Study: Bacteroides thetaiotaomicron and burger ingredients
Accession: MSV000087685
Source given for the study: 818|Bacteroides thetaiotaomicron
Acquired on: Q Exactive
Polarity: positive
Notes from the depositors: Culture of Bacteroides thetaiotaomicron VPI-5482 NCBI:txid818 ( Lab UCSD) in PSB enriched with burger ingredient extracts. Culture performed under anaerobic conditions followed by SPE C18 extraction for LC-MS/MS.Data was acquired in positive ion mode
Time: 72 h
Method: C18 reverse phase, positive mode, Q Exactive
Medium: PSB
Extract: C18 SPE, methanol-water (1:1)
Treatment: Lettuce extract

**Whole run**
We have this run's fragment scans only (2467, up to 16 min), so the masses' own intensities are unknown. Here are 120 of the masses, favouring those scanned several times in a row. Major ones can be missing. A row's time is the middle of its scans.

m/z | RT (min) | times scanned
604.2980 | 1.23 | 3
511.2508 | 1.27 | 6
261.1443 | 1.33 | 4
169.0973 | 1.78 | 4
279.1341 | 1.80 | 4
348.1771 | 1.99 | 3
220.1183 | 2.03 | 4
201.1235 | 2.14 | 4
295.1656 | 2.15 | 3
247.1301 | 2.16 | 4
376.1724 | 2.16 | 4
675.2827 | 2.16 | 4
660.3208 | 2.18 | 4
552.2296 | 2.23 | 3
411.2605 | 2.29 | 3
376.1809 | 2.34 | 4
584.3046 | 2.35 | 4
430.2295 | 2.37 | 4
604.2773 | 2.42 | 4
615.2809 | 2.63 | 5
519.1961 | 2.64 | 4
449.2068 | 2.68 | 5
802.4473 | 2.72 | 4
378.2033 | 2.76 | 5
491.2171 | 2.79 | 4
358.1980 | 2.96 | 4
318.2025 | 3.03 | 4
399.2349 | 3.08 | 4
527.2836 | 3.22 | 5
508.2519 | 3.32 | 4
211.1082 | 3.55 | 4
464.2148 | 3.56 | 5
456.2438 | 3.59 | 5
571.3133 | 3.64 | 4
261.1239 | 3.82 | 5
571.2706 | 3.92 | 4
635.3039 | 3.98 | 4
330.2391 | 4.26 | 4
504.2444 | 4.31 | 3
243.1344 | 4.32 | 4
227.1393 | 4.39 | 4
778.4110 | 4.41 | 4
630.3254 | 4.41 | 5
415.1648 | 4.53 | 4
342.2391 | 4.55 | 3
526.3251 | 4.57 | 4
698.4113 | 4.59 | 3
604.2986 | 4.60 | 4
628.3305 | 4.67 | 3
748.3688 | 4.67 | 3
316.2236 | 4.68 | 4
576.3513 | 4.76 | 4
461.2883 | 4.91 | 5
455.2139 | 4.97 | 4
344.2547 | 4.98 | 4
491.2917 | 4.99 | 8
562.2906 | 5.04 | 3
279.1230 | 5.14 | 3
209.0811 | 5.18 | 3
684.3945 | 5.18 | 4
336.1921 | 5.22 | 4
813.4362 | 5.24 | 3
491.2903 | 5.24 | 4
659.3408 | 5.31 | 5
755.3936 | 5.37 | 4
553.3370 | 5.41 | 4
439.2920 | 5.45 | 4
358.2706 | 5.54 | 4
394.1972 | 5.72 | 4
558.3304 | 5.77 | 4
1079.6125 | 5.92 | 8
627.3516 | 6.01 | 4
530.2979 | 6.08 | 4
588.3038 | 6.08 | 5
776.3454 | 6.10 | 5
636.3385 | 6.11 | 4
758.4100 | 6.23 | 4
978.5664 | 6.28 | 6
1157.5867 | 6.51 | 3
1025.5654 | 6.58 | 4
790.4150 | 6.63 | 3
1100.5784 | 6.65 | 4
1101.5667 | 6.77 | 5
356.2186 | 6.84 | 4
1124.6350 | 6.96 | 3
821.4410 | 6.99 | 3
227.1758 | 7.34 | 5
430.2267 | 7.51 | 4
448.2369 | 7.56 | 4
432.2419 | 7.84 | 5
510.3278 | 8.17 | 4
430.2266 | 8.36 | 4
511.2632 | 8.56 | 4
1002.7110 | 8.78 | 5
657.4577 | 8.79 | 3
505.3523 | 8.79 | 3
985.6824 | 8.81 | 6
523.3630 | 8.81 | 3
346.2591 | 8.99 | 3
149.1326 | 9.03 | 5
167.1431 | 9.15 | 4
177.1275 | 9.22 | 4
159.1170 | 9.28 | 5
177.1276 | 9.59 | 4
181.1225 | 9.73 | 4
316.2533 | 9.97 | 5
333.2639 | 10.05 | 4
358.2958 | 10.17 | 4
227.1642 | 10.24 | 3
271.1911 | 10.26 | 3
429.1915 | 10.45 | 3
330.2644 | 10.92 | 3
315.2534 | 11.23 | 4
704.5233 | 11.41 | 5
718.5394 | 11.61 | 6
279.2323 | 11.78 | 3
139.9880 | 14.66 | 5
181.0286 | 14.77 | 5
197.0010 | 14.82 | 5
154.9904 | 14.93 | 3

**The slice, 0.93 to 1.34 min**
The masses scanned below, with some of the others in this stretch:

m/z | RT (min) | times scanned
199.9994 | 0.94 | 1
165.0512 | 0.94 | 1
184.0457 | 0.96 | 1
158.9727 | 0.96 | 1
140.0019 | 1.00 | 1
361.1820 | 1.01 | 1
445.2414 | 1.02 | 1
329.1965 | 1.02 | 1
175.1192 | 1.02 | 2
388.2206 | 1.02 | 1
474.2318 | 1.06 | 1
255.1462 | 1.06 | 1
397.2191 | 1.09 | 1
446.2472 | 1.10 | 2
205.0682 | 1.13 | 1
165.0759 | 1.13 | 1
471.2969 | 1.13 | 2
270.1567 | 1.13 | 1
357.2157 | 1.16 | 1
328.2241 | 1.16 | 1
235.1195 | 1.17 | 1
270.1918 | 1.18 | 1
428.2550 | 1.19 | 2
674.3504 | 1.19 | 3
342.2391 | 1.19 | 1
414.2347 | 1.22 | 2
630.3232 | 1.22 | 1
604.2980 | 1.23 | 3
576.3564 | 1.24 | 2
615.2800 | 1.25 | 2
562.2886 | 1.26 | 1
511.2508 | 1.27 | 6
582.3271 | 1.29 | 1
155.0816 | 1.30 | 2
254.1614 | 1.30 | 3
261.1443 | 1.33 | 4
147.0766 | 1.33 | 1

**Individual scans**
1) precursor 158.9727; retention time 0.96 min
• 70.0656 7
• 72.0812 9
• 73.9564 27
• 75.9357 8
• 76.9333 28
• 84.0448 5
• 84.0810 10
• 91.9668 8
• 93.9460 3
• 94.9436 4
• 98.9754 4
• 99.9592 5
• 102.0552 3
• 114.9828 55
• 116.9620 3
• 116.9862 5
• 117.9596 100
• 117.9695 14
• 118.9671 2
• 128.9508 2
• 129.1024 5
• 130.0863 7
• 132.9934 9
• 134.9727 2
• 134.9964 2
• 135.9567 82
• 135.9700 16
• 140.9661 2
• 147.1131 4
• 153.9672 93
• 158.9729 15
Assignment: Likely inorganic or metal-containing ion.

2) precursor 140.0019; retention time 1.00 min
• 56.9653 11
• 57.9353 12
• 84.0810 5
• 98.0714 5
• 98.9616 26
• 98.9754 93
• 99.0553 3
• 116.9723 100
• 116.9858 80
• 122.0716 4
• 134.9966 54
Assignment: Likely inorganic or metal-containing ion.

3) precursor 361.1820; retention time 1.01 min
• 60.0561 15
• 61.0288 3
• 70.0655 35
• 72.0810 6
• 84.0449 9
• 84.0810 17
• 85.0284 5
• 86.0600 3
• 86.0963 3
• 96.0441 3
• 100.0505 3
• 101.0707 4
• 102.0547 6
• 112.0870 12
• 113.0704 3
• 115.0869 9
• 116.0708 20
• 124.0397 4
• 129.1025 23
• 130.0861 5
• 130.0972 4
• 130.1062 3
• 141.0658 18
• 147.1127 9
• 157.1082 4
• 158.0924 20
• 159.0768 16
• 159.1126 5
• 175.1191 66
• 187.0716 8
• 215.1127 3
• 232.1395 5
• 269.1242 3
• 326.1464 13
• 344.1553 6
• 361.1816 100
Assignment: Tentative composition C13H25N6O6+.
Structure candidates for C13H24N6O6 [M+H]+, most likely first: GER, NCC(=O)NC(CCC(=O)O)C(=O)NC(CCCN=C(N)N)C(=O)O 12%; something else 88%
Fragment ions: m/z 361.1816 C13H25N6O6+ precursor; m/z 326.1464 C13H20N5O5+ (H2O + NH3 lost); m/z 269.1242 C11H17N4O4+ (C2H8N2O2 lost); m/z 187.0716 C7H11N2O4+; m/z 175.1191 C6H15N4O2+; m/z 159.1126 C7H15N2O2+; m/z 159.0768 C6H11N2O3+; m/z 158.0924 C6H12N3O2+; m/z 157.1082 C6H13N4O+; m/z 147.1127 C6H15N2O2+; m/z 141.0658 C6H9N2O2+; m/z 130.0972 C5H12N3O+; m/z 130.0861 C6H12NO2+; m/z 129.1025 C6H13N2O+; m/z 124.0397 C6H6NO2+; m/z 116.0708 C5H10NO2+; m/z 115.0869 C5H11N2O+; m/z 113.0704 C5H9N2O+; m/z 112.0870 C5H10N3+; m/z 102.0547 C4H8NO2+; m/z 101.0707 C4H9N2O+; m/z 100.0505 C3H6N3O+; m/z 96.0441 C5H6NO+; m/z 86.0963 C5H12N+; m/z 86.0600 C4H8NO+; m/z 85.0284 C4H5O2+; m/z 84.0810 C5H10N+; m/z 84.0449 C4H6NO+; m/z 72.0810 C4H10N+; m/z 70.0655 C4H8N+

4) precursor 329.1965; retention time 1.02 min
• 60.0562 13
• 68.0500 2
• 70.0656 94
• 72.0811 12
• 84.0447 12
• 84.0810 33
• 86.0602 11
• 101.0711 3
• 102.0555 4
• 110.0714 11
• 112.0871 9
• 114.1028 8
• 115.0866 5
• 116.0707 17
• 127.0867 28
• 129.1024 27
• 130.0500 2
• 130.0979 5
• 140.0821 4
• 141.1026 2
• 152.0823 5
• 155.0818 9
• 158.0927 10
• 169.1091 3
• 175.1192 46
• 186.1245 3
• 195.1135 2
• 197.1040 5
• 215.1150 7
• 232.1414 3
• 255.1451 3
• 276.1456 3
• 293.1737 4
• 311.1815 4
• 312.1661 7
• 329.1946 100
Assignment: By mass alone: 158.0927 C6H12N3O2+, 155.0818 C7H11N2O2+, 152.0823 C7H10N3O+, 129.1024 C6H13N2O+, 127.0867 C6H11N2O+, 116.0707 C5H10NO2+, 115.0866 C5H11N2O+, 114.1028 C5H12N3+, 112.0871 C5H10N3+, 110.0714 C5H8N3+, 86.0602 C4H8NO+, 84.0810 C5H10N+, 84.0447 C4H6NO+, 72.0811 C4H10N+, 70.0656 C4H8N+. Often a marker: 84.0810 (lysine or pipecolate immonium), 70.0656 (proline immonium); isomers are possible. Ranked ion formulas (unconfirmed): C18H25N4O2+, score 0.42. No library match.

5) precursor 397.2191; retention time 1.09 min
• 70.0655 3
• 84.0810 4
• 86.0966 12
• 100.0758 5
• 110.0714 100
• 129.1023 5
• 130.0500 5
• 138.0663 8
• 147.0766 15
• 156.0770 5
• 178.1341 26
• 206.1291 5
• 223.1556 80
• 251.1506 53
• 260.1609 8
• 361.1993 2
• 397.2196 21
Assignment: [M+H]+ of C17H28N6O5; a weak lead is CC(C)CC(NC(=O)C(N)Cc1cnc[nH]1)C(=O)NC(CCC(N)=O)C(=O)O or something close to it. Class: Polypeptides.
Structure candidates for C17H28N6O5 [M+H]+, most likely first: CC(C)CC(NC(=O)C(N)Cc1cnc[nH]1)C(=O)NC(CCC(N)=O)C(=O)O 6%; CCC(C)C(NC(=O)C(N)Cc1cnc[nH]1)C(=O)NC(CCC(N)=O)C(=O)O 4%; something else 90%
Fragment ions: m/z 397.2196 C17H29N6O5+ precursor; m/z 260.1609 C11H22N3O4+; m/z 251.1506 C12H19N4O2+; m/z 223.1556 C11H19N4O+; m/z 206.1291 C11H16N3O+; m/z 178.1341 C10H16N3+; m/z 156.0770 C6H10N3O2+; m/z 147.0766 C5H11N2O3+; m/z 138.0663 C6H8N3O+; m/z 130.0500 C5H8NO3+; m/z 129.1023 C6H13N2O+; m/z 110.0714 C5H8N3+; m/z 100.0758 C5H10NO+; m/z 86.0966 C5H12N+; m/z 84.0810 C5H10N+

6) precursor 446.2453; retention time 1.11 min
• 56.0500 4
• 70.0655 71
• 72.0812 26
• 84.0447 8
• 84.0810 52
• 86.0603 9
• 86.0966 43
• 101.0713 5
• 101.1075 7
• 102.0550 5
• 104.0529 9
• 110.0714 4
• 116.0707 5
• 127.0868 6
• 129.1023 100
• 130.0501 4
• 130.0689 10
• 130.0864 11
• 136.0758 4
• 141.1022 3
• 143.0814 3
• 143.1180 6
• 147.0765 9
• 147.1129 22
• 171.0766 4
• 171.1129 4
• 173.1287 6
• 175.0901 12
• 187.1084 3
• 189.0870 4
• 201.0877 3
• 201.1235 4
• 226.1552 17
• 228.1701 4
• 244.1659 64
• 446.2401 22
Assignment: Likely formula C19H35N5O5S ([M+H]+, ion C19H36N5O5S+).
Structure candidates for C19H35N5O5S [M+H]+, most likely first: CSCCC(N)C(=O)NC(C)C(=O)N1CCCC1C(=O)NC(CCCCN)C(=O)O (in silico) 7%; CSCCC(NC(=O)C(C)N)C(=O)N1CCCC1C(=O)NC(CCCCN)C(=O)O (in silico) 3%; something else 90%
Fragment ions: m/z 446.2401 C19H36N5O5S+ precursor; m/z 244.1659 C11H22N3O3+; m/z 226.1552 C11H20N3O2+; m/z 201.1235 C9H17N2O3+; m/z 189.0870 C7H13N2O4+; m/z 175.0901 C7H15N2OS+; m/z 173.1287 C8H17N2O2+; m/z 171.1129 C8H15N2O2+; m/z 171.0766 C7H11N2O3+; m/z 147.1129 C6H15N2O2+; m/z 147.0765 C5H11N2O3+; m/z 143.1180 C7H15N2O+; m/z 130.0864 C6H12NO2+; m/z 130.0689 C6H12NS+; m/z 130.0501 C5H8NO3+; m/z 129.1023 C6H13N2O+; m/z 127.0868 C6H11N2O+; m/z 116.0707 C5H10NO2+; m/z 104.0529 C4H10NS+; m/z 102.0550 C4H8NO2+; m/z 101.1075 C5H13N2+; m/z 101.0713 C4H9N2O+; m/z 86.0966 C5H12N+; m/z 86.0603 C4H8NO+; m/z 84.0810 C5H10N+; m/z 84.0447 C4H6NO+; m/z 72.0812 C4H10N+; m/z 70.0655 C4H8N+; m/z 56.0500 C3H6N+

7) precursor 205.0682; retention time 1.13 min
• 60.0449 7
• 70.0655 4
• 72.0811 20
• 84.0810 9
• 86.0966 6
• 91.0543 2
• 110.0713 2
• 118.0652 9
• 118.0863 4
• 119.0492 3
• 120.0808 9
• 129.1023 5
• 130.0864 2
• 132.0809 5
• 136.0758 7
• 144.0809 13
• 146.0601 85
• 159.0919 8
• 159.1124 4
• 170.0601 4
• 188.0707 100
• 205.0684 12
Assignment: Tentative composition C6H14NaO6+. This scan alone may not settle the call. Much of the strong signal is not assigned to this ion.

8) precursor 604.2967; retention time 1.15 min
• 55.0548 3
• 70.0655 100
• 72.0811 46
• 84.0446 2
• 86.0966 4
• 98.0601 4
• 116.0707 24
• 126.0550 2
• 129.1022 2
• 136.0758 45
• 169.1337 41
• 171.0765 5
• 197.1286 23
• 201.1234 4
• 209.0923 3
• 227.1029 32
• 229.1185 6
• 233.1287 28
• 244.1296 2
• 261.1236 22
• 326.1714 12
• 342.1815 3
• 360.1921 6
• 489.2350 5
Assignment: [M+H]+ of C29H41N5O9; a weak lead is beta-casochemotide-1, CC(C)C(NC(=O)C1CCCN1C(=O)C(N)Cc1ccc(O)cc1)C(=O)NC(CCC(=O)O)C(=O)N1CCCC1C(=O)O or something close to it. Class: Polypeptides.
Structure candidates for C29H41N5O9 [M+H]+, most likely first: beta-casochemotide-1, CC(C)C(NC(=O)C1CCCN1C(=O)C(N)Cc1ccc(O)cc1)C(=O)NC(CCC(=O)O)C(=O)N1CCCC1C(=O)O 45%; something else 55%
Fragment ions: m/z 489.2350 C24H33N4O7+; m/z 360.1921 C19H26N3O4+; m/z 326.1714 C15H24N3O5+; m/z 261.1236 C14H17N2O3+; m/z 233.1287 C13H17N2O2+; m/z 229.1185 C10H17N2O4+; m/z 227.1029 C10H15N2O4+; m/z 201.1234 C9H17N2O3+; m/z 197.1286 C10H17N2O2+; m/z 171.0765 C7H11N2O3+; m/z 169.1337 C9H17N2O+; m/z 136.0758 C8H10NO+; m/z 116.0707 C5H10NO2+; m/z 72.0811 C4H10N+; m/z 70.0655 C4H8N+

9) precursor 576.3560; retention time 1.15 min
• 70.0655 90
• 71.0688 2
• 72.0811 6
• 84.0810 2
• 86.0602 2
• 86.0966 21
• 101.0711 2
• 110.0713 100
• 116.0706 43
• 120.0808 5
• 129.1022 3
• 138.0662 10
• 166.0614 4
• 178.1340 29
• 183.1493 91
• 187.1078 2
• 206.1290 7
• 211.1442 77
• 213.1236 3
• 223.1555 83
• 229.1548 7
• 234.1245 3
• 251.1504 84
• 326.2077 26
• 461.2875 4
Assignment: By mass alone: 138.0662 C6H8N3O+, 120.0808 C8H10N+, 116.0706 C5H10NO2+, 110.0713 C5H8N3+, 86.0966 C5H12N+, 72.0811 C4H10N+, 70.0655 C4H8N+. Often a marker: 110.0713 (histidine immonium), 86.0966 (leucine or isoleucine immonium), 70.0655 (proline immonium); isomers are possible. No formula scored well. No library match.

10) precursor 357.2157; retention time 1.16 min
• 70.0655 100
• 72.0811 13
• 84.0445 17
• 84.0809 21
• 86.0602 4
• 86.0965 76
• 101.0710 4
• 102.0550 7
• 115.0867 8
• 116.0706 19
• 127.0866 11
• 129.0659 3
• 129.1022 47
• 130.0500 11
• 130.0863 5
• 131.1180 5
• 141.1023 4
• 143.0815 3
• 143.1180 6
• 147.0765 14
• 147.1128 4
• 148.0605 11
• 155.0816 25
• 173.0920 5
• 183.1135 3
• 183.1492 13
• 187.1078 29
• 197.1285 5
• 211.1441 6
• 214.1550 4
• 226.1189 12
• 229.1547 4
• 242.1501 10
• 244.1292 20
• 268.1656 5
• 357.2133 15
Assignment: By mass alone: 155.0816 C7H11N2O2+, 148.0605 C5H10NO4+, 147.0765 C5H11N2O3+, 143.1180 C7H15N2O+, 130.0500 C5H8NO3+, 129.1022 C6H13N2O+, 127.0866 C6H11N2O+, 116.0706 C5H10NO2+, 115.0867 C5H11N2O+, 102.0550 C4H8NO2+, 86.0965 C5H12N+, 84.0809 C5H10N+, 84.0445 C4H6NO+, 72.0811 C4H10N+, 70.0655 C4H8N+. Often a marker: 86.0965 (leucine or isoleucine immonium), 84.0809 (lysine or pipecolate immonium), 84.0445 (glutamate or glutamine fragment); isomers are possible. No formula scored well. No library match.

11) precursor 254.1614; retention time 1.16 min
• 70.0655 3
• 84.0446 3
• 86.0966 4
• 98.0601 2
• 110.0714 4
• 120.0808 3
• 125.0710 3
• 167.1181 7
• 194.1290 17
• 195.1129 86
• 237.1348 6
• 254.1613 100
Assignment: [M+H]+ of C11H19N5O2; a weak lead is Verpacamide A, NC(N)=NCCCC1NC(=O)C2CCCN2C1=O or something close to it. Class: Carboxylic acids and derivatives.
Fragment ions: m/z 254.1613 C11H20N5O2+ precursor; m/z 237.1348 C11H17N4O2+ (NH3 lost); m/z 195.1129 C10H15N2O2+ (CH5N3 lost); m/z 194.1290 C10H16N3O+ (CH4N2O lost); m/z 167.1181 C9H15N2O+ (C2H5N3O lost); m/z 110.0714 C5H8N3+; m/z 86.0966 C5H12N+

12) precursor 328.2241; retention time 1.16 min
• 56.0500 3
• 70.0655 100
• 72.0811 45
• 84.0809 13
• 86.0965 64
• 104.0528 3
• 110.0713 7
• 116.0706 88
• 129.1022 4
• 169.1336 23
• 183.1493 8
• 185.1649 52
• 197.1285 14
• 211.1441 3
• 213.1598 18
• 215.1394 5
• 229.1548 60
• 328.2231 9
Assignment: Likely formula C16H29N3O4 ([M+H]+, ion C16H30N3O4+). Class: Carboxylic acids and derivatives.
Structure candidates for C16H29N3O4 [M+H]+, most likely first: Ile-Val-Pro, CCC(C)C(N)C(=O)NC(C(=O)N1CCCC1C(=O)O)C(C)C 14%; Leu-Val-Pro, CC(C)CC(N)C(=O)NC(C(=O)N1CCCC1C(=O)O)C(C)C 6%; Val-Ile-Pro, CCC(C)C(NC(=O)C(N)C(C)C)C(=O)N1CCCC1C(=O)O 6%; something else 74%
Fragment ions: m/z 328.2231 C16H30N3O4+ precursor; m/z 229.1548 C11H21N2O3+ (C5H9NO lost); m/z 215.1394 C10H19N2O3+; m/z 213.1598 C11H21N2O2+; m/z 197.1285 C10H17N2O2+; m/z 185.1649 C10H21N2O+; m/z 183.1493 C10H19N2O+; m/z 169.1336 C9H17N2O+; m/z 129.1022 C6H13N2O+; m/z 116.0706 C5H10NO2+; m/z 110.0713 C5H8N3+; m/z 86.0965 C5H12N+; m/z 84.0809 C5H10N+; m/z 72.0811 C4H10N+; m/z 70.0655 C4H8N+

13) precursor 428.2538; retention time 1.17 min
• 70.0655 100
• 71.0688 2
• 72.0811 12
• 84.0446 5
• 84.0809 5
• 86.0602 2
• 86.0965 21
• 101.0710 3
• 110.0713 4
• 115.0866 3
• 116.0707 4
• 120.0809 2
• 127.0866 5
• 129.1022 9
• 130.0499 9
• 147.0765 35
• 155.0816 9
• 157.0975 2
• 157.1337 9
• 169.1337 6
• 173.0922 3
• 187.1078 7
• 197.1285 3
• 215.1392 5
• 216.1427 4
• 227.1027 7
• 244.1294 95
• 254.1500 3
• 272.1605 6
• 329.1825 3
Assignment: By mass alone: 169.1337 C9H17N2O+, 157.1337 C8H17N2O+, 155.0816 C7H11N2O2+, 147.0765 C5H11N2O3+, 130.0499 C5H8NO3+, 129.1022 C6H13N2O+, 86.0965 C5H12N+, 84.0809 C5H10N+, 72.0811 C4H10N+, 70.0655 C4H8N+. Often a marker: 86.0965 (leucine or isoleucine immonium), 70.0655 (proline immonium); isomers are possible. Ranked ion formulas (unconfirmed): C24H34N3O4+, score 0.10. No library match.

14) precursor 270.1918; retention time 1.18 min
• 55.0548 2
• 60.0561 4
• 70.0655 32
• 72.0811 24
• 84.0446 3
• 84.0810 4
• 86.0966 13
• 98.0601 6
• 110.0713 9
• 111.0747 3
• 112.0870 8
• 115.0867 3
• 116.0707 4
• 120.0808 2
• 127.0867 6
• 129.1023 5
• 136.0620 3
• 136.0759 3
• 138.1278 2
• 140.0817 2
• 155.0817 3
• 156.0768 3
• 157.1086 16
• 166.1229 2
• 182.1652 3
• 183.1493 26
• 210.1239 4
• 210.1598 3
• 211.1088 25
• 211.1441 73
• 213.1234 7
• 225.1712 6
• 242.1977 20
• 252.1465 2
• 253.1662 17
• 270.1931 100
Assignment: [M+H]+ of C12H23N5O2; a weak lead is cyclo(L-Leu-Arg), CC(C)CC1NC(=O)C(CCCNC(=N)N)NC1=O or something close to it. Class: Carboxylic acids and derivatives.
Fragment ions: m/z 270.1931 C12H24N5O2+ precursor; m/z 253.1662 C12H21N4O2+ (NH3 lost); m/z 242.1977 C11H24N5O+ (CO lost); m/z 225.1712 C11H21N4O+ (CH3NO lost); m/z 211.1441 C11H19N2O2+ (CH5N3 lost); m/z 210.1239 C10H16N3O2+ (C2H8N2 lost); m/z 183.1493 C10H19N2O+ (C2H5N3O lost); m/z 157.1086 C6H13N4O+; m/z 156.0768 C6H10N3O2+; m/z 155.0817 C7H11N2O2+; m/z 129.1023 C6H13N2O+; m/z 127.0867 C6H11N2O+; m/z 116.0707 C5H10NO2+; m/z 112.0870 C5H10N3+; m/z 110.0713 C5H8N3+; m/z 98.0601 C5H8NO+; m/z 86.0966 C5H12N+; m/z 84.0810 C5H10N+; m/z 72.0811 C4H10N+; m/z 70.0655 C4H8N+

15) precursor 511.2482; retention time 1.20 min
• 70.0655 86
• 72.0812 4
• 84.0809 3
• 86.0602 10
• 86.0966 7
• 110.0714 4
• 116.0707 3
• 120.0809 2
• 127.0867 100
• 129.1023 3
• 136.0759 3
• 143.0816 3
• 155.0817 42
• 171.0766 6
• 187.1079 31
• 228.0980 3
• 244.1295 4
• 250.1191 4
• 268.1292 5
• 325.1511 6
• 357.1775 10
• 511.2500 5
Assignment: By mass alone: 171.0766 C7H11N2O3+, 155.0817 C7H11N2O2+, 127.0867 C6H11N2O+, 86.0966 C5H12N+, 86.0602 C4H8NO+, 70.0655 C4H8N+. Often a marker: 70.0655 (proline immonium); isomers are possible. No formula scored well. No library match.

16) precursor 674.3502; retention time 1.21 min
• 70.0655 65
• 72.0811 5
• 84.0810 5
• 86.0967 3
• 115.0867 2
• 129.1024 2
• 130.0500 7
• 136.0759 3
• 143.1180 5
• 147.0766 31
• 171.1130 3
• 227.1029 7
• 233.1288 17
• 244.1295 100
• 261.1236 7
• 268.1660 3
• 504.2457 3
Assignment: [M+H]+ of C32H47N7O9; a weak lead is CC(N)C(=O)NC(C(=O)N1CCCC1C(=O)NC(Cc1ccc(O)cc1)C(=O)N1CCCC1C(=O)NC(CCC(N)=O)C(=O)O)C(C)C or something close to it. Class: Carboxylic acids and derivatives.
Structure candidates for C32H47N7O9 [M+H]+, most likely first: CC(N)C(=O)NC(C(=O)N1CCCC1C(=O)NC(Cc1ccc(O)cc1)C(=O)N1CCCC1C(=O)NC(CCC(N)=O)C(=O)O)C(C)C 34%; something else 66%
Fragment ions: m/z 261.1236 C14H17N2O3+; m/z 244.1295 C10H18N3O4+; m/z 233.1288 C13H17N2O2+; m/z 227.1029 C10H15N2O4+; m/z 147.0766 C5H11N2O3+; m/z 143.1180 C7H15N2O+; m/z 130.0500 C5H8NO3+; m/z 84.0810 C5H10N+; m/z 72.0811 C4H10N+; m/z 70.0655 C4H8N+

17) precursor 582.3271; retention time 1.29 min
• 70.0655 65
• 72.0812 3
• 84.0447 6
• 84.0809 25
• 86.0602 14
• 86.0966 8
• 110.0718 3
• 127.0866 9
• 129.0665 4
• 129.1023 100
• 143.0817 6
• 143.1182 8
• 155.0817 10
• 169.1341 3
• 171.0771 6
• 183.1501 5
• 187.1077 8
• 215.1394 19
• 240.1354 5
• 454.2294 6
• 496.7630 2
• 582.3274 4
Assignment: Likely formula C26H43N7O8 ([M+H]+, ion C26H44N7O8+).
Structure candidates for C26H43N7O8 [M+H]+, most likely first: CC(C)C(NC(=O)C1CCCN1C(=O)C(CCCCN)NC(=O)C(CCC(N)=O)NC(=O)C1CCC(=O)N1)C(=O)O (in silico) 21%; something else 79%
Fragment ions: m/z 582.3274 C26H44N7O8+ precursor; m/z 454.2294 C20H32N5O7+; m/z 240.1354 C11H18N3O3+; m/z 215.1394 C10H19N2O3+; m/z 187.1077 C8H15N2O3+; m/z 183.1501 C10H19N2O+; m/z 171.0771 C7H11N2O3+; m/z 155.0817 C7H11N2O2+; m/z 143.1182 C7H15N2O+; m/z 143.0817 C6H11N2O2+; m/z 129.1023 C6H13N2O+; m/z 129.0665 C5H9N2O2+; m/z 127.0866 C6H11N2O+; m/z 86.0966 C5H12N+; m/z 86.0602 C4H8NO+; m/z 84.0809 C5H10N+; m/z 84.0447 C4H6NO+; m/z 70.0655 C4H8N+

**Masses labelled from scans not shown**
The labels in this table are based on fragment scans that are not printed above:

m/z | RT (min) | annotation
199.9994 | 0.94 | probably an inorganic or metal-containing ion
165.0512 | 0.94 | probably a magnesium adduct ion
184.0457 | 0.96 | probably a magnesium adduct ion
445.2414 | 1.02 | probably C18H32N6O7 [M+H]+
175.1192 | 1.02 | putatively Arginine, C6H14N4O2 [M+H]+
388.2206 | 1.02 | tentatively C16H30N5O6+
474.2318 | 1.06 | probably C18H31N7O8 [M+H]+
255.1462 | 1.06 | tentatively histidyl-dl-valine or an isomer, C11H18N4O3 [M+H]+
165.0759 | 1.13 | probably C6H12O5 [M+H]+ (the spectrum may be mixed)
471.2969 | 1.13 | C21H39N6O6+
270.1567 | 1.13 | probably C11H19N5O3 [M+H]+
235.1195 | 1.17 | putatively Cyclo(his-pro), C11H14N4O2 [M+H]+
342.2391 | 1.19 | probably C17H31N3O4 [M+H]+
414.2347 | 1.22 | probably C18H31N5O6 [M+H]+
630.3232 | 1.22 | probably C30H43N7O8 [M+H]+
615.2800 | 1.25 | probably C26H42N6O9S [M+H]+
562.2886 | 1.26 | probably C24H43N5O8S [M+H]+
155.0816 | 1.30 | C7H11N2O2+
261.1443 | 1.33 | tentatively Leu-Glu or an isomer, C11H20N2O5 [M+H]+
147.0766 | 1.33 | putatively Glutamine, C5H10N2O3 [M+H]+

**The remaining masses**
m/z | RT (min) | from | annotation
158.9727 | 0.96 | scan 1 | probably an inorganic or metal-containing ion
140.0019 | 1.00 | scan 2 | probably an inorganic or metal-containing ion
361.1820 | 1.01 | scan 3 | tentatively C13H25N6O6+
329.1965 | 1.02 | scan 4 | unknown
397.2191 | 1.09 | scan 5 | tentatively CC(C)CC(NC(=O)C(N)Cc1cnc[nH]1)C(=O)NC(CCC(N)=O)C(=O)O or an isomer, C17H28N6O5 [M+H]+
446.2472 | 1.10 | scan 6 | probably C19H35N5O5S [M+H]+
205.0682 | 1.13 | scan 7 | tentatively C6H14NaO6+ (the spectrum may be mixed)
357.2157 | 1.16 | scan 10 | unknown
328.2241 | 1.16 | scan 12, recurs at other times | probably C16H29N3O4 [M+H]+ (perhaps background, or a peak's tail)
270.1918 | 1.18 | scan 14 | tentatively cyclo(L-Leu-Arg) or an isomer, C12H23N5O2 [M+H]+
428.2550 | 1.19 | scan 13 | unknown
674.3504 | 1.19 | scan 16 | tentatively CC(N)C(=O)NC(C(=O)N1CCCC1C(=O)NC(Cc1ccc(O)cc1)C(=O)N1CCCC1C(=O)NC(CCC(N)=O)C(=O)O)C(C)C or an isomer, C32H47N7O9 [M+H]+
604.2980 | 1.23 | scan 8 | tentatively beta-casochemotide-1 or an isomer, C29H41N5O9 [M+H]+
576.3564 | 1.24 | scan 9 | unknown
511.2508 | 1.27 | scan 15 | unknown
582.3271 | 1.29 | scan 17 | probably C26H43N7O8 [M+H]+
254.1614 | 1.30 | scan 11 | tentatively Verpacamide A or an isomer, C11H19N5O2 [M+H]+